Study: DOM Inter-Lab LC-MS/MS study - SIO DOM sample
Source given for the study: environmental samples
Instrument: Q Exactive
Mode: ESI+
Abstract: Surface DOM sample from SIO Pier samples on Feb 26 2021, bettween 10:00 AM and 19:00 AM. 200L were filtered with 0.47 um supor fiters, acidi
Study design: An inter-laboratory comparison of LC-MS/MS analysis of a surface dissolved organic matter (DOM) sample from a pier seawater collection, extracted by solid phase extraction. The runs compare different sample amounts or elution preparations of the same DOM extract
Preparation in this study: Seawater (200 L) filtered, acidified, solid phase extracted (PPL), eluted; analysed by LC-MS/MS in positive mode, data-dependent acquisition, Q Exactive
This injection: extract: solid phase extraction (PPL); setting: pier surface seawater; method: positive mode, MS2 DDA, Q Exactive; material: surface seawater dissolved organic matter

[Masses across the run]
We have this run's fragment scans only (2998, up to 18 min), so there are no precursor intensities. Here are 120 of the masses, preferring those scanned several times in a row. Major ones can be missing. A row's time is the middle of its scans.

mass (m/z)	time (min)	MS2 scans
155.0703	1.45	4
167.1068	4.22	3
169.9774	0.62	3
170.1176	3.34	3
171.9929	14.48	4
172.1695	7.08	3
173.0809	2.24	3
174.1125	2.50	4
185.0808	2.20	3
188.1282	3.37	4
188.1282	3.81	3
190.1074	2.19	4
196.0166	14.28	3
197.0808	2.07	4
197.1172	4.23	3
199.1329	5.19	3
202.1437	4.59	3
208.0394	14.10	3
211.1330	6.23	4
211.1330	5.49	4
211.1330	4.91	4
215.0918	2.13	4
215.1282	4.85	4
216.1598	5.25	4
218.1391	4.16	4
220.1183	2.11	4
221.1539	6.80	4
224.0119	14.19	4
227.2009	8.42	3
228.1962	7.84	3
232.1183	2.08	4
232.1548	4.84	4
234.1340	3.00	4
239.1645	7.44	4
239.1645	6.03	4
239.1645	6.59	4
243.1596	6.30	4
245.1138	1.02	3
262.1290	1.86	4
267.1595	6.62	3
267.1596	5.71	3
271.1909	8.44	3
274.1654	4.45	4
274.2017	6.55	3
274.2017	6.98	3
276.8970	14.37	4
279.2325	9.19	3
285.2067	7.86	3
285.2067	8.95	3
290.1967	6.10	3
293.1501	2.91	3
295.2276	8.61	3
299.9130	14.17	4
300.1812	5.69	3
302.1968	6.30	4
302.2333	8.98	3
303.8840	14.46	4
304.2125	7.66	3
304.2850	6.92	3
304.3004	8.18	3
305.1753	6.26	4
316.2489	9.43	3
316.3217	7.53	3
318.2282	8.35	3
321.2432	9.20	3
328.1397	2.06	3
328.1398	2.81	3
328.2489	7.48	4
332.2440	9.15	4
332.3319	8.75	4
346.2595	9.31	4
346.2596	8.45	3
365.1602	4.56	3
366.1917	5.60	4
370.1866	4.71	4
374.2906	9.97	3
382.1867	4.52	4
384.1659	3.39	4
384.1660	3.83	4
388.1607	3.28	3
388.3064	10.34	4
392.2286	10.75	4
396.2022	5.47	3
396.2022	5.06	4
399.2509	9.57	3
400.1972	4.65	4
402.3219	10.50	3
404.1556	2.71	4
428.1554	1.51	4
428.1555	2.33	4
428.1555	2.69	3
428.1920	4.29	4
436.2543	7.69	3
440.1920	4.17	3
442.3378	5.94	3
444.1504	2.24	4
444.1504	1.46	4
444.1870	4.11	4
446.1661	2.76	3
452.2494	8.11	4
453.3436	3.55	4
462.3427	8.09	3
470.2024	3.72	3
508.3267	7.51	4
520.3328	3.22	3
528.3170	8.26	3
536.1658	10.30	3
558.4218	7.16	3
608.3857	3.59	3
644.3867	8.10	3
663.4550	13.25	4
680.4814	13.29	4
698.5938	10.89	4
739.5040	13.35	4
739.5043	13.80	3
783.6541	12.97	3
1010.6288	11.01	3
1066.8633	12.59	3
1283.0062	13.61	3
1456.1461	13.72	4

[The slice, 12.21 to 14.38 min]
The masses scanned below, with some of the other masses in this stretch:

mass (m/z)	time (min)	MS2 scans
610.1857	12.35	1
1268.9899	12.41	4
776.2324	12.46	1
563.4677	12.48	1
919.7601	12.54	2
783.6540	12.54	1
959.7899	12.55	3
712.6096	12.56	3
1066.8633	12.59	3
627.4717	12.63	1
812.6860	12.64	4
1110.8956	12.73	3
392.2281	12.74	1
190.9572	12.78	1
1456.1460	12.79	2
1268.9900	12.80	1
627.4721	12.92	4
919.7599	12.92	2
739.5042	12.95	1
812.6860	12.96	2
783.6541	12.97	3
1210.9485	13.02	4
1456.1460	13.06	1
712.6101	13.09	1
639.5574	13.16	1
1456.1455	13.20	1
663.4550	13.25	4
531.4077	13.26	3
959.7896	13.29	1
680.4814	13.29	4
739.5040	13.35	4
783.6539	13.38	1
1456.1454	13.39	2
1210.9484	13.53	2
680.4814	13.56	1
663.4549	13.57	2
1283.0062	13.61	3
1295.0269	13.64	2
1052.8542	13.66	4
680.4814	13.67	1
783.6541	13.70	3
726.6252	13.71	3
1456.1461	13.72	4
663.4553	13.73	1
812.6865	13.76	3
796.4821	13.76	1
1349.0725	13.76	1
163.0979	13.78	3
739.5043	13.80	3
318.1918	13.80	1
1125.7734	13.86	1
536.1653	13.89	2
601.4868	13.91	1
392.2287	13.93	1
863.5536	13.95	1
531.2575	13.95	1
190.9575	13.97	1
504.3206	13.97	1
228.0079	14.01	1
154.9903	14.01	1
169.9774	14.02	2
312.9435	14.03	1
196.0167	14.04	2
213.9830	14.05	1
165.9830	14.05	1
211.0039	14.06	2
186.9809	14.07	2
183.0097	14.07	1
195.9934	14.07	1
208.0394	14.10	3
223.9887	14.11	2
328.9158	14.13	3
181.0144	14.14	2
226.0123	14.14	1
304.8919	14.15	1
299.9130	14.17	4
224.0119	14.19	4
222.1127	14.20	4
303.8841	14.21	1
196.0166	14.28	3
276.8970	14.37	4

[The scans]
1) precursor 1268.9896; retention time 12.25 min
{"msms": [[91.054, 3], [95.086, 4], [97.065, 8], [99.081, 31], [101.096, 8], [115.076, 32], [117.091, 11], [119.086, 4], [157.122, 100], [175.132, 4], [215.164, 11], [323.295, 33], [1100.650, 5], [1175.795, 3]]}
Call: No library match. No confident formula. Fragments with one fitting formula: 117.091 C6H13O2+, 115.076 C6H11O2+, 101.096 C6H13O+, 99.081 C6H11O+, 97.065 C6H9O+.

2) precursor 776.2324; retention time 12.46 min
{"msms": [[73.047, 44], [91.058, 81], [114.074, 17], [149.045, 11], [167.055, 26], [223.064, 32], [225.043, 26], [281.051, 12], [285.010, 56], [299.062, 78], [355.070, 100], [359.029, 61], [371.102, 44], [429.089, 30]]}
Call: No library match. No confident formula.

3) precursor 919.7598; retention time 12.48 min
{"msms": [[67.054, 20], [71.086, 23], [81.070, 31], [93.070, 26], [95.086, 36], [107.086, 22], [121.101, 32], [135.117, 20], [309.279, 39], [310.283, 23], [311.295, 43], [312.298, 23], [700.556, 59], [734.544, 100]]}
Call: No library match. No confident formula. Fragments with one fitting formula: 135.117 C10H15+, 107.086 C8H11+, 95.086 C7H11+, 93.070 C7H9+, 81.070 C6H9+, 71.086 C5H11+, 67.054 C5H7+.

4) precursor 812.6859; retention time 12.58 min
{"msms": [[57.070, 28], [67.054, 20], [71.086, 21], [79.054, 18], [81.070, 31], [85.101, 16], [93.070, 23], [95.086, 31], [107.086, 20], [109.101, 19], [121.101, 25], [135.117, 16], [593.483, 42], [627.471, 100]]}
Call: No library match. No confident formula. Fragments with one fitting formula: 135.117 C10H15+, 109.101 C8H13+, 107.086 C8H11+, 95.086 C7H11+, 93.070 C7H9+, 85.101 C6H13+, 81.070 C6H9+, 79.054 C6H7+, 71.086 C5H11+, 67.054 C5H7+, 57.070 C4H9+.

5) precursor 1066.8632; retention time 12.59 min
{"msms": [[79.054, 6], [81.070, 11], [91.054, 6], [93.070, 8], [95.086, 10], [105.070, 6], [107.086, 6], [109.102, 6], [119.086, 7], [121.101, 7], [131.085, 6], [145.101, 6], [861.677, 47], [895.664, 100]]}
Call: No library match. No confident formula. Fragments with one fitting formula: 145.101 C11H13+, 131.085 C10H11+, 119.086 C9H11+, 109.102 C8H13+, 107.086 C8H11+, 105.070 C8H9+, 95.086 C7H11+, 93.070 C7H9+, 91.054 C7H7+, 81.070 C6H9+, 79.054 C6H7+.

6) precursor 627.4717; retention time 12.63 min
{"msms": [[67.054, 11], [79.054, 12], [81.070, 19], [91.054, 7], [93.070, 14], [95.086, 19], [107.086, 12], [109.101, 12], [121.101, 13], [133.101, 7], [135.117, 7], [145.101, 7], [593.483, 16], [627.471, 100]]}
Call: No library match. Tentative formulas, best first: C42H63N2S+ 0.09. Precursor loses H2S to 593.483. Fragments with one fitting formula: 145.101 C11H13+, 135.117 C10H15+, 133.101 C10H13+, 109.101 C8H13+, 107.086 C8H11+, 95.086 C7H11+, 93.070 C7H9+, 91.054 C7H7+, 81.070 C6H9+, 79.054 C6H7+, 67.054 C5H7+. Commonly read as 91.054 (benzyl or tropylium), though other structures fit.

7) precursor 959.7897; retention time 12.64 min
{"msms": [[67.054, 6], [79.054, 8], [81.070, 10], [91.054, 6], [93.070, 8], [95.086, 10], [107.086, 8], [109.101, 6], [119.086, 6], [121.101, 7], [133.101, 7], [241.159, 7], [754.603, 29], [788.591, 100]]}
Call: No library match. No confident formula. Fragments with one fitting formula: 133.101 C10H13+, 119.086 C9H11+, 109.101 C8H13+, 107.086 C8H11+, 95.086 C7H11+, 93.070 C7H9+, 91.054 C7H7+, 81.070 C6H9+, 79.054 C6H7+, 67.054 C5H7+.

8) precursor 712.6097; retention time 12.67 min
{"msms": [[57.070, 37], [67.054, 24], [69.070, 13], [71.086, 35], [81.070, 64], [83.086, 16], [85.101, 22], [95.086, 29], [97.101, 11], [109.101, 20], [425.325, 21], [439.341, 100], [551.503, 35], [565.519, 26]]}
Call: Tentative composition C42H82NO7+.
Peaks: 57.070: C4H9+ | 67.054: C5H7+ | 69.070: C5H9+ | 71.086: C5H11+ | 81.070: C6H9+ | 83.086: C6H11+ | 85.101: C6H13+ | 95.086: C7H11+ | 97.101: C7H13+ | 109.101: C8H13+ | 425.325: C25H45O5+ | 439.341: C26H47O5+ | 551.503: C35H67O4+ | 565.519: C36H69O4+

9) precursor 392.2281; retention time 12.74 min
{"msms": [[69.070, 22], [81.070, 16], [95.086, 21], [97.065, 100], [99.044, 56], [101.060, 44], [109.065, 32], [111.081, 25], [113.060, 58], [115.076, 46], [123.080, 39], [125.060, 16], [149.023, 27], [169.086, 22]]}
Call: Tentative composition C18H34NO8+. Estimated probability 0.64.
Peaks: 69.070: C5H9+ | 81.070: C6H9+ | 95.086: C7H11+ | 97.065: C6H9O+ | 99.044: C5H7O2+ | 101.060: C5H9O2+ | 109.065: C7H9O+ | 111.081: C7H11O+ | 113.060: C6H9O2+ | 115.076: C6H11O2+ | 125.060: C7H9O2+ | 149.023: C8H5O3+ | 169.086: C9H13O3+

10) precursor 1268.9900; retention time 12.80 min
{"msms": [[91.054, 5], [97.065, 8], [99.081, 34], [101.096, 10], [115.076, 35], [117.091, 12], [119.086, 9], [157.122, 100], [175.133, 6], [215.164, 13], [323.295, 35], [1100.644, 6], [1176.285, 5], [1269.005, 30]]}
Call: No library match. No confident formula. Fragments with one fitting formula: 119.086 C9H11+, 117.091 C6H13O2+, 115.076 C6H11O2+, 101.096 C6H13O+, 99.081 C6H11O+, 97.065 C6H9O+.

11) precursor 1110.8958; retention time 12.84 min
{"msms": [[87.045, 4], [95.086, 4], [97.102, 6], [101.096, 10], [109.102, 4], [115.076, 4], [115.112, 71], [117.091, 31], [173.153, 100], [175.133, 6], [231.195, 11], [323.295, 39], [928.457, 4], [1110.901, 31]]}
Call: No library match. No confident formula. Fragments with one fitting formula: 117.091 C6H13O2+, 115.112 C7H15O+, 101.096 C6H13O+, 97.102 C7H13+.

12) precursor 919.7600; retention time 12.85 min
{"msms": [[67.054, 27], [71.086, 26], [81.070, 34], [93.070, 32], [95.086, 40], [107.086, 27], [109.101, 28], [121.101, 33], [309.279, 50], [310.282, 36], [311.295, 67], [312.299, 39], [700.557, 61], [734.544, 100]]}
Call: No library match. No confident formula. Fragments with one fitting formula: 109.101 C8H13+, 107.086 C8H11+, 95.086 C7H11+, 93.070 C7H9+, 81.070 C6H9+, 71.086 C5H11+, 67.054 C5H7+.

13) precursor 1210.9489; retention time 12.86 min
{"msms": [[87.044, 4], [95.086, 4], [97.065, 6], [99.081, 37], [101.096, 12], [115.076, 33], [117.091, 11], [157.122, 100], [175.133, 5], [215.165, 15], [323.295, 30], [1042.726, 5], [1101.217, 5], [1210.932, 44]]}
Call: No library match. No confident formula. Fragments with one fitting formula: 117.091 C6H13O2+, 115.076 C6H11O2+, 101.096 C6H13O+, 99.081 C6H11O+, 97.065 C6H9O+.

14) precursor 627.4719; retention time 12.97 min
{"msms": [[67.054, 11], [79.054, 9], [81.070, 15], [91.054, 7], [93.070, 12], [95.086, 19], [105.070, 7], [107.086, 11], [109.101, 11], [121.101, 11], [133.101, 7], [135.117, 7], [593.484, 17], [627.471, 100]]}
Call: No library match. No confident formula. Precursor loses H2S to 593.484. Fragments with one fitting formula: 135.117 C10H15+, 133.101 C10H13+, 109.101 C8H13+, 107.086 C8H11+, 105.070 C8H9+, 95.086 C7H11+, 93.070 C7H9+, 91.054 C7H7+, 81.070 C6H9+, 79.054 C6H7+, 67.054 C5H7+. Commonly read as 91.054 (benzyl or tropylium), though other structures fit.

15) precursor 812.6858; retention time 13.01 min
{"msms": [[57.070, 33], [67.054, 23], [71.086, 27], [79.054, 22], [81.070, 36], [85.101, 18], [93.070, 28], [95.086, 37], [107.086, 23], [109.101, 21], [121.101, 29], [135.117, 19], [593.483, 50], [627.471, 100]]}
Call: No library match. No confident formula. Fragments with one fitting formula: 135.117 C10H15+, 109.101 C8H13+, 107.086 C8H11+, 95.086 C7H11+, 93.070 C7H9+, 85.101 C6H13+, 81.070 C6H9+, 79.054 C6H7+, 71.086 C5H11+, 67.054 C5H7+, 57.070 C4H9+.

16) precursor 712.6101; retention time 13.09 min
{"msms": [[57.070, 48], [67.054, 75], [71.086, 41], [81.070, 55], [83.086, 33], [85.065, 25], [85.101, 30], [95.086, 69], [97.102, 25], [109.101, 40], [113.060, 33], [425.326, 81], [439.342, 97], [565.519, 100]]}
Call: Tentative composition C42H82NO7+.
Peaks: 57.070: C4H9+ | 67.054: C5H7+ | 71.086: C5H11+ | 81.070: C6H9+ | 83.086: C6H11+ | 85.065: C5H9O+ | 85.101: C6H13+ | 95.086: C7H11+ | 97.102: C7H13+ | 109.101: C8H13+ | 113.060: C6H9O2+ | 425.326: C25H45O5+ | 439.342: C26H47O5+ | 565.519: C36H69O4+

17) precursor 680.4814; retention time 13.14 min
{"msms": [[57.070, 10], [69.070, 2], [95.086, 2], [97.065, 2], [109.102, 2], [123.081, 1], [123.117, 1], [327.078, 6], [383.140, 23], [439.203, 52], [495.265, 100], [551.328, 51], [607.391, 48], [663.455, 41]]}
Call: Likely Tris(2,4-di-tert-butylphenyl)phosphate, CC(C)(C)c1ccc(OP(=O)(Oc2ccc(C(C)(C)C)cc2C(C)(C)C)Oc2ccc(C(C)(C)C)cc2C(C)(C)C)c(C(C)(C)C)c1 (C42H63O4P, [M+NH4]+). Estimated probability 0.84.
Peaks: 57.070: C4H9+ from *C(C)(C)C | 327.078: C18H16O4P+ | 383.140: C22H24O4P+ | 439.203: C26H32O4P+ | 495.265: C30H40O4P+ | 551.328: C34H48O4P+ | 607.391: C38H56O4P+ loss of C4H11N | 663.455: C42H64O4P+ loss of NH3
Candidates for C42H63O4P [M+NH4]+, with the chance of each: Tris(2,4-di-tert-butylphenyl)phosphate, CC(C)(C)c1ccc(OP(=O)(Oc2ccc(C(C)(C)C)cc2C(C)(C)C)Oc2ccc(C(C)(C)C)cc2C(C)(C)C)c(C(C)(C)C)c1 (0.84) | something else (0.16)

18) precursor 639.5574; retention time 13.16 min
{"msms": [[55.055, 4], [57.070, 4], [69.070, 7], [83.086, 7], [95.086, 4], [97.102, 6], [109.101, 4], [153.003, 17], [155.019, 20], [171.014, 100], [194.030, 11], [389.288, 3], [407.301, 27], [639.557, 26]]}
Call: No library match. No confident formula. Fragments with one fitting formula: 97.102 C7H13+, 83.086 C6H11+, 69.070 C5H9+.

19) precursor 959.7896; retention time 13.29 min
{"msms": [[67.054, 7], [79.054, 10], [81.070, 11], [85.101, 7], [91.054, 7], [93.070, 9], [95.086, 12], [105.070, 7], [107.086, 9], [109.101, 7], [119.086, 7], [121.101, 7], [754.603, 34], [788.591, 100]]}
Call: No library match. No confident formula. Fragments with one fitting formula: 119.086 C9H11+, 109.101 C8H13+, 107.086 C8H11+, 105.070 C8H9+, 95.086 C7H11+, 93.070 C7H9+, 91.054 C7H7+, 85.101 C6H13+, 81.070 C6H9+, 79.054 C6H7+, 67.054 C5H7+.

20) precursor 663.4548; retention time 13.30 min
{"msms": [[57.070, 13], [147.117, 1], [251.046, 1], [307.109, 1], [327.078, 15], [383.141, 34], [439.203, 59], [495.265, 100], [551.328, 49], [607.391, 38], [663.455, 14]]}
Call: Appears at about the same time as scan 17, and together they fit one molecule, C42H63O4P, as [M+NH4]+ there and [M+H]+ here. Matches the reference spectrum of Tris(2,4-di-tert-butylphenyl)phosphate. Formula C42H63O4P, ion [M+H]+, structure CC(C)(C)c1ccc(OP(=O)(Oc2ccc(C(C)(C)C)cc2C(C)(C)C)Oc2ccc(C(C)(C)C)cc2C(C)(C)C)c(C(C)(C)C)c1.
Peaks: 383.141: C22H24O4P+ | 439.203: C26H32O4P+ | 495.265: C30H40O4P+ | 551.328: C34H48O4P+ | 607.391: C38H56O4P+ loss of C4H8 | 663.455: C42H64O4P+ (precursor)

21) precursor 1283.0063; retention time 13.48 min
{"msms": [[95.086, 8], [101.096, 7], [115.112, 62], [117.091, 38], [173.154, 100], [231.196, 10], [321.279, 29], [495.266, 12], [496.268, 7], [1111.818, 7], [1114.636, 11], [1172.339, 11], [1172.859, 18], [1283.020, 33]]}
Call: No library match. No confident formula. Fragments with one fitting formula: 117.091 C6H13O2+, 115.112 C7H15O+, 101.096 C6H13O+, 95.086 C7H11+.

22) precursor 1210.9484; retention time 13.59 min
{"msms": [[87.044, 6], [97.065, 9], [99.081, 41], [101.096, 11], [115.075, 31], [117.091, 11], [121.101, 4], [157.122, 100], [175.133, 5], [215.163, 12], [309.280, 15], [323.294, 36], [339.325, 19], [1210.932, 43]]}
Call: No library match. No confident formula. Fragments with one fitting formula: 117.091 C6H13O2+, 115.075 C6H11O2+, 101.096 C6H13O+, 99.081 C6H11O+, 97.065 C6H9O+, 87.044 C4H7O2+.

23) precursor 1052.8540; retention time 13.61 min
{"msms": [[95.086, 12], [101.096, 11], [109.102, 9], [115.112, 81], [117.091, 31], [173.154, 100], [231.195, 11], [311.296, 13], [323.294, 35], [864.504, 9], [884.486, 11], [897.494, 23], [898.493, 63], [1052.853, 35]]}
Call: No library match. No confident formula. Fragments with one fitting formula: 117.091 C6H13O2+, 115.112 C7H15O+, 109.102 C8H13+, 101.096 C6H13O+, 95.086 C7H11+.

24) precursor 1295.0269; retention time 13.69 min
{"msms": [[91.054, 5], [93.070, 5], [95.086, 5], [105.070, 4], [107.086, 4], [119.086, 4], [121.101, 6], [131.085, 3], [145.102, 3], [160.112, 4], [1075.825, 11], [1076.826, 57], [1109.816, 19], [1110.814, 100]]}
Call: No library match. No confident formula. Fragments with one fitting formula: 93.070 C7H9+, 91.054 C7H7+.

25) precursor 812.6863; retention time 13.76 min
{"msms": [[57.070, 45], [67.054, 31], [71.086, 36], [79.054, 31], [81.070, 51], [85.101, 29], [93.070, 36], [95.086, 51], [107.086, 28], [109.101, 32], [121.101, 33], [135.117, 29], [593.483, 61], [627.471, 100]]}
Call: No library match. No confident formula. Fragments with one fitting formula: 135.117 C10H15+, 109.101 C8H13+, 107.086 C8H11+, 95.086 C7H11+, 93.070 C7H9+, 85.101 C6H13+, 81.070 C6H9+, 79.054 C6H7+, 71.086 C5H11+, 67.054 C5H7+, 57.070 C4H9+.

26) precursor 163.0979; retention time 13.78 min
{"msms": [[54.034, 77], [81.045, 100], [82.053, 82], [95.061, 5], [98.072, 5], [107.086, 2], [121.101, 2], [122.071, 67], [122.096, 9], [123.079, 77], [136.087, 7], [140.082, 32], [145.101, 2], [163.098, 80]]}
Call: Composition C8H11N4+; not identified further. Estimated probability 1.00.
Peaks: 54.034: C3H4N+ | 81.045: C4H5N2+ loss of C4H6N2 | 95.061: C5H7N2+ loss of C3H4N2 | 98.072: C4H8N3+ loss of C4H3N | 122.071: C6H8N3+ loss of C2H3N | 136.087: C7H10N3+ loss of HCN | 163.098: C8H11N4+ (precursor)

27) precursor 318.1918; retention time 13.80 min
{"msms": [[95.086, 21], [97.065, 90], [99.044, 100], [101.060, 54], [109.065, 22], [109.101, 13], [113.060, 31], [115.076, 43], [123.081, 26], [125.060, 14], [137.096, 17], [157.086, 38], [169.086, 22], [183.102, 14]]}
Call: Composition C15H28NO6+; not identified further. Estimated probability 0.98.
Peaks: 95.086: C7H11+ | 97.065: C6H9O+ | 99.044: C5H7O2+ | 101.060: C5H9O2+ | 109.065: C7H9O+ | 109.101: C8H13+ | 113.060: C6H9O2+ | 115.076: C6H11O2+ | 125.060: C7H9O2+ | 137.096: C9H13O+ | 157.086: C8H13O3+ | 169.086: C9H13O3+ | 183.102: C10H15O3+

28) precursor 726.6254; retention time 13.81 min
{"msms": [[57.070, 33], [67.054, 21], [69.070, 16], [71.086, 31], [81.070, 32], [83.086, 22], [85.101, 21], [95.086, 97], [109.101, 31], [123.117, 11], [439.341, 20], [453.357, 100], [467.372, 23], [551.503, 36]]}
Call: Tentative composition C43H84NO7+.
Peaks: 57.070: C4H9+ | 67.054: C5H7+ | 69.070: C5H9+ | 71.086: C5H11+ | 81.070: C6H9+ | 83.086: C6H11+ | 85.101: C6H13+ | 95.086: C7H11+ | 109.101: C8H13+ | 123.117: C9H15+ | 439.341: C26H47O5+ | 453.357: C27H49O5+ | 467.372: C28H51O5+ | 551.503: C35H67O4+

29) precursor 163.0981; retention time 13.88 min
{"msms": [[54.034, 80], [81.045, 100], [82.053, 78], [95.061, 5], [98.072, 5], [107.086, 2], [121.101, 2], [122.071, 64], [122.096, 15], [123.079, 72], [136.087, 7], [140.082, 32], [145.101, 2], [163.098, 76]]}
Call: Composition C8H11N4+; not identified further. Estimated probability 1.00.
Peaks: 54.034: C3H4N+ | 81.045: C4H5N2+ loss of C4H6N2 | 95.061: C5H7N2+ loss of C3H4N2 | 98.072: C4H8N3+ loss of C4H3N | 122.071: C6H8N3+ loss of C2H3N | 136.087: C7H10N3+ loss of HCN | 163.098: C8H11N4+ (precursor)

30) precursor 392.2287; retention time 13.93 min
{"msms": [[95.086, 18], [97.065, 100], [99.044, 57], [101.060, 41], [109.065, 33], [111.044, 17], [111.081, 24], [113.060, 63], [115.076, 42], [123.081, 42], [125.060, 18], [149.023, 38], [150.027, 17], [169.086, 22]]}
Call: Tentative composition C18H34NO8+. Estimated probability 0.64.
Peaks: 95.086: C7H11+ | 97.065: C6H9O+ | 99.044: C5H7O2+ | 101.060: C5H9O2+ | 109.065: C7H9O+ | 111.044: C6H7O2+ | 111.081: C7H11O+ | 113.060: C6H9O2+ | 115.076: C6H11O2+ | 125.060: C7H9O2+ | 149.023: C8H5O3+ | 169.086: C9H13O3+

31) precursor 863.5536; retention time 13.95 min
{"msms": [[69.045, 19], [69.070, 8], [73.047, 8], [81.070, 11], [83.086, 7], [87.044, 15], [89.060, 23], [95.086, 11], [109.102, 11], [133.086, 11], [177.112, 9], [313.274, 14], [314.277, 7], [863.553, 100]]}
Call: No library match. No confident formula. Fragments with one fitting formula: 133.086 C6H13O3+, 109.102 C8H13+, 95.086 C7H11+, 89.060 C4H9O2+, 87.044 C4H7O2+, 83.086 C6H11+, 81.070 C6H9+, 69.070 C5H9+, 69.045 C3H5N2+. Commonly read as 133.086 (polyethylene glycol unit), 89.060 (polyethylene glycol unit), though other structures fit.

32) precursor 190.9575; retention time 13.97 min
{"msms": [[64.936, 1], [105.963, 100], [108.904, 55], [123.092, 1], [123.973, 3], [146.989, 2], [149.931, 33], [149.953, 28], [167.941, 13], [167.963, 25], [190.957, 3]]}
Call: Reads as inorganic or metal-containing ion. Estimated probability 0.65.

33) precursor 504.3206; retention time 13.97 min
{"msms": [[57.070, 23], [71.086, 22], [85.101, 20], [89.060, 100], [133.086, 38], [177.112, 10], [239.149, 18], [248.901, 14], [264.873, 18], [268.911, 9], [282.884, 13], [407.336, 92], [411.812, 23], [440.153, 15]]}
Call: Tentative composition C22H50NO9S+. Estimated probability 0.54.
Peaks: 57.070: C4H9+ | 71.086: C5H11+ | 85.101: C6H13+ | 89.060: C4H9O2+ | 133.086: C6H13O3+ | 177.112: C8H17O4+ | 239.149: C10H23O6+ | 407.336: C22H47O6+ loss of H3NO3S
Candidates for C22H46O9S [M+NH4]+, with the chance of each: C12-alkyl-5-ethoxy-sulfate, CCCCCCCCCCCCOCCOCCOCCOCCOCCOS(=O)(=O)O (0.35) | something else (0.65)

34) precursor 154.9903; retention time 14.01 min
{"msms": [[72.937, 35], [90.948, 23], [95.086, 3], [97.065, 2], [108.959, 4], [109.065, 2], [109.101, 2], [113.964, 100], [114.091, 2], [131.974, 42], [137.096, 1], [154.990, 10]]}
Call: Reads as inorganic or metal-containing ion. Estimated probability 0.80.

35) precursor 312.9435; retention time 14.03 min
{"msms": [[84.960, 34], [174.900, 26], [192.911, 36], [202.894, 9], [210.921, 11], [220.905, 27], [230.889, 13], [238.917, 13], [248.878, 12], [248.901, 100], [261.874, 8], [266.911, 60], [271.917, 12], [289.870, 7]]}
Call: Reads as inorganic or metal-containing ion. Estimated probability 0.80.

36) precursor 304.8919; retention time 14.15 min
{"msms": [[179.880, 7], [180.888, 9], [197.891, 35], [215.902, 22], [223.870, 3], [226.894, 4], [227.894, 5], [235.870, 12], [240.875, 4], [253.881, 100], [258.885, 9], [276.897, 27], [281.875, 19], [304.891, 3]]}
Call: Reads as inorganic or metal-containing ion. Estimated probability 0.80.

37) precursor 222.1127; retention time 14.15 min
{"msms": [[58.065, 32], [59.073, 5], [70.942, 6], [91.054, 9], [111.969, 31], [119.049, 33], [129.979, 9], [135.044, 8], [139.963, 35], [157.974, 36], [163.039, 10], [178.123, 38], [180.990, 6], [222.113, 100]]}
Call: Composition C12H16NO3+; not identified further. Estimated probability 0.97.
Peaks: 58.065: C3H8N+ | 91.054: C7H7+ | 119.049: C8H7O+ | 135.044: C8H7O2+ loss of C4H9NO | 163.039: C9H7O3+ loss of C3H9N | 178.123: C11H16NO+ loss of CO2 | 222.113: C12H16NO3+ (precursor)

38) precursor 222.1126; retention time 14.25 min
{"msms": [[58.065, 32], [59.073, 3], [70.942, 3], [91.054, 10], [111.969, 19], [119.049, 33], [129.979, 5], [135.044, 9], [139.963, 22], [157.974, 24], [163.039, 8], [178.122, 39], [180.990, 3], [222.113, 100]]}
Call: Composition C12H16NO3+; not identified further. Estimated probability 0.97.
Peaks: 58.065: C3H8N+ | 91.054: C7H7+ | 119.049: C8H7O+ | 135.044: C8H7O2+ loss of C4H9NO | 163.039: C9H7O3+ loss of C3H9N | 178.122: C11H16NO+ loss of CO2 | 222.113: C12H16NO3+ (precursor)

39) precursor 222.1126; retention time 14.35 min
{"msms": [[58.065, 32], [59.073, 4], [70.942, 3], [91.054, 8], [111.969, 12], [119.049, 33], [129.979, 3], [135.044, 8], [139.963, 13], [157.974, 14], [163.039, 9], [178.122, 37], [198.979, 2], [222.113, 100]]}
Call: Composition C12H16NO3+; not identified further. Estimated probability 0.97.
Peaks: 58.065: C3H8N+ | 91.054: C7H7+ | 119.049: C8H7O+ | 135.044: C8H7O2+ loss of C4H9NO | 163.039: C9H7O3+ loss of C3H9N | 178.122: C11H16NO+ loss of CO2 | 222.113: C12H16NO3+ (precursor)

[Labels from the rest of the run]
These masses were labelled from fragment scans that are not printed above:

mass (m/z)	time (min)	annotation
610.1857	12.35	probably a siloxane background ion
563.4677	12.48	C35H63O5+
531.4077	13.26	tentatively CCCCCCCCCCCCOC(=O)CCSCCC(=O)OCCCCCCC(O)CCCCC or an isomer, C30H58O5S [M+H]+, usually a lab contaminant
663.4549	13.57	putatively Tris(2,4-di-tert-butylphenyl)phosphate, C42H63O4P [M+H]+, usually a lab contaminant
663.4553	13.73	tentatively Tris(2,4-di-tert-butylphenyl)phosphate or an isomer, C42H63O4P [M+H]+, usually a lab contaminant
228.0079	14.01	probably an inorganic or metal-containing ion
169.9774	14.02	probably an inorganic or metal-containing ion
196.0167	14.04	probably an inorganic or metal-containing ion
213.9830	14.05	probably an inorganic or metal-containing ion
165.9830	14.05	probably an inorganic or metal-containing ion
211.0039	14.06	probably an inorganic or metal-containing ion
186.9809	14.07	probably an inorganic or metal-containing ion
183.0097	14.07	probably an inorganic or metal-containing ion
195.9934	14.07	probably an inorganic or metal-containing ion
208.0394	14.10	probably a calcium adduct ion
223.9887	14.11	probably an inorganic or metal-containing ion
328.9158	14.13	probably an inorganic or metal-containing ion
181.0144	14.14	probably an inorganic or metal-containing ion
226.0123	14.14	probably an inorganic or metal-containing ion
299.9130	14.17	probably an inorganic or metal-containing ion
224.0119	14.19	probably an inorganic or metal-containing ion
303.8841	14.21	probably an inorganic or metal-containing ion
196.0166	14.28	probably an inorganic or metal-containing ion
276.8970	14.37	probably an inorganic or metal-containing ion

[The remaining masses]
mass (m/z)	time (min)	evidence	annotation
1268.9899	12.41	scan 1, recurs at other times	unknown (perhaps background, or a peak's tail)
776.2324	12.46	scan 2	unknown
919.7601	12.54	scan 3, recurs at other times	unknown (perhaps background, or a peak's tail)
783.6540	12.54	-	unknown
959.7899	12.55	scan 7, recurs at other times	unknown (perhaps background, or a peak's tail)
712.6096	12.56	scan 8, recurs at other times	tentatively C42H82NO7+ (perhaps background, or a peak's tail)
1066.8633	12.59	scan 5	unknown
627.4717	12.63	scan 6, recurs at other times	unknown (perhaps background, or a peak's tail)
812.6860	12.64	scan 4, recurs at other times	unknown (perhaps background, or a peak's tail)
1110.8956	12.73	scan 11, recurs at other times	unknown (perhaps background, or a peak's tail)
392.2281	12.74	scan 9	tentatively C18H34NO8+
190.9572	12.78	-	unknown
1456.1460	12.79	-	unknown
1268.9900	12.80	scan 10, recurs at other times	unknown (perhaps background, or a peak's tail)
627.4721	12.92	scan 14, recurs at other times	unknown (perhaps background, or a peak's tail)
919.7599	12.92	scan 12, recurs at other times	unknown (perhaps background, or a peak's tail)
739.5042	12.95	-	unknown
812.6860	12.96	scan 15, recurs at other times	unknown (perhaps background, or a peak's tail)
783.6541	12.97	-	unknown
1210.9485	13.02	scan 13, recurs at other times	unknown (perhaps background, or a peak's tail)
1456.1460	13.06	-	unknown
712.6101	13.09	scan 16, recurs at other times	tentatively C42H82NO7+ (perhaps background, or a peak's tail)
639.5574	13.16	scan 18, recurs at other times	unknown (perhaps background, or a peak's tail)
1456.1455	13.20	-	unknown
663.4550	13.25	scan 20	putatively Tris(2,4-di-tert-butylphenyl)phosphate, C42H63O4P [M+H]+, usually a lab contaminant
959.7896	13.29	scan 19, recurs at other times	unknown (perhaps background, or a peak's tail)
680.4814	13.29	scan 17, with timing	probably [M+NH4]+ of the molecule that gives 663.4550 (putatively Tris(2,4-di-tert-butylphenyl)phosphate), usually a lab contaminant
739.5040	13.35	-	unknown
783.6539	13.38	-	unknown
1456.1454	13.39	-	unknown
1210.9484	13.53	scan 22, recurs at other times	unknown (perhaps background, or a peak's tail)
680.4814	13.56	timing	probably [M+NH4]+ of the molecule that gives 663.4549 (putatively Tris(2,4-di-tert-butylphenyl)phosphate), usually a lab contaminant
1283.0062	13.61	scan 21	unknown
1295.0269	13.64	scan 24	unknown
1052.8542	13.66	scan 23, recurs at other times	unknown (perhaps background, or a peak's tail)
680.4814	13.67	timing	probably [M+NH4]+ of the molecule that gives 663.4553 (tentatively Tris(2,4-di-tert-butylphenyl)phosphate or an isomer), usually a lab contaminant
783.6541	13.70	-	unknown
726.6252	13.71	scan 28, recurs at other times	tentatively C43H84NO7+ (perhaps background, or a peak's tail)
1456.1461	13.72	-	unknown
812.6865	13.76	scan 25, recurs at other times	unknown (perhaps background, or a peak's tail)
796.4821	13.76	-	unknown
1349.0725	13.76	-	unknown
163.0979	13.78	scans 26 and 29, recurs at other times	C8H11N4+ (perhaps background, or a peak's tail)
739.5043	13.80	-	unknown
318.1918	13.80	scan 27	C15H28NO6+
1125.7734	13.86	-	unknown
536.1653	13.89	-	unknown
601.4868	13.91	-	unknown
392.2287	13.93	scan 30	tentatively C18H34NO8+
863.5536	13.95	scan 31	unknown
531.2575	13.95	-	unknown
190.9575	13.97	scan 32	probably an inorganic or metal-containing ion
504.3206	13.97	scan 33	tentatively C22H50NO9S+
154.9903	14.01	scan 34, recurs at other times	probably an inorganic or metal-containing ion (perhaps background, or a peak's tail)
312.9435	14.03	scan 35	probably an inorganic or metal-containing ion
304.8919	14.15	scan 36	probably an inorganic or metal-containing ion
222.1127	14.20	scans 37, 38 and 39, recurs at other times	C12H16NO3+ (perhaps background, or a peak's tail)

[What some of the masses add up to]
- At 13.25 min, 2 masses probably come from one molecule, putatively Tris(2,4-di-tert-butylphenyl)phosphate (C42H63O4P), usually a lab contaminant: 663.4550 [M+H]+ and 680.4814 [M+NH4]+.
- At 13.57 min, 2 masses probably come from one molecule, putatively Tris(2,4-di-tert-butylphenyl)phosphate (C42H63O4P), usually a lab contaminant: 663.4549 [M+H]+ and 680.4814 [M+NH4]+.
- At 13.73 min, 2 masses probably come from one molecule, tentatively Tris(2,4-di-tert-butylphenyl)phosphate or an isomer (C42H63O4P), usually a lab contaminant: 663.4553 [M+H]+ and 680.4814 [M+NH4]+.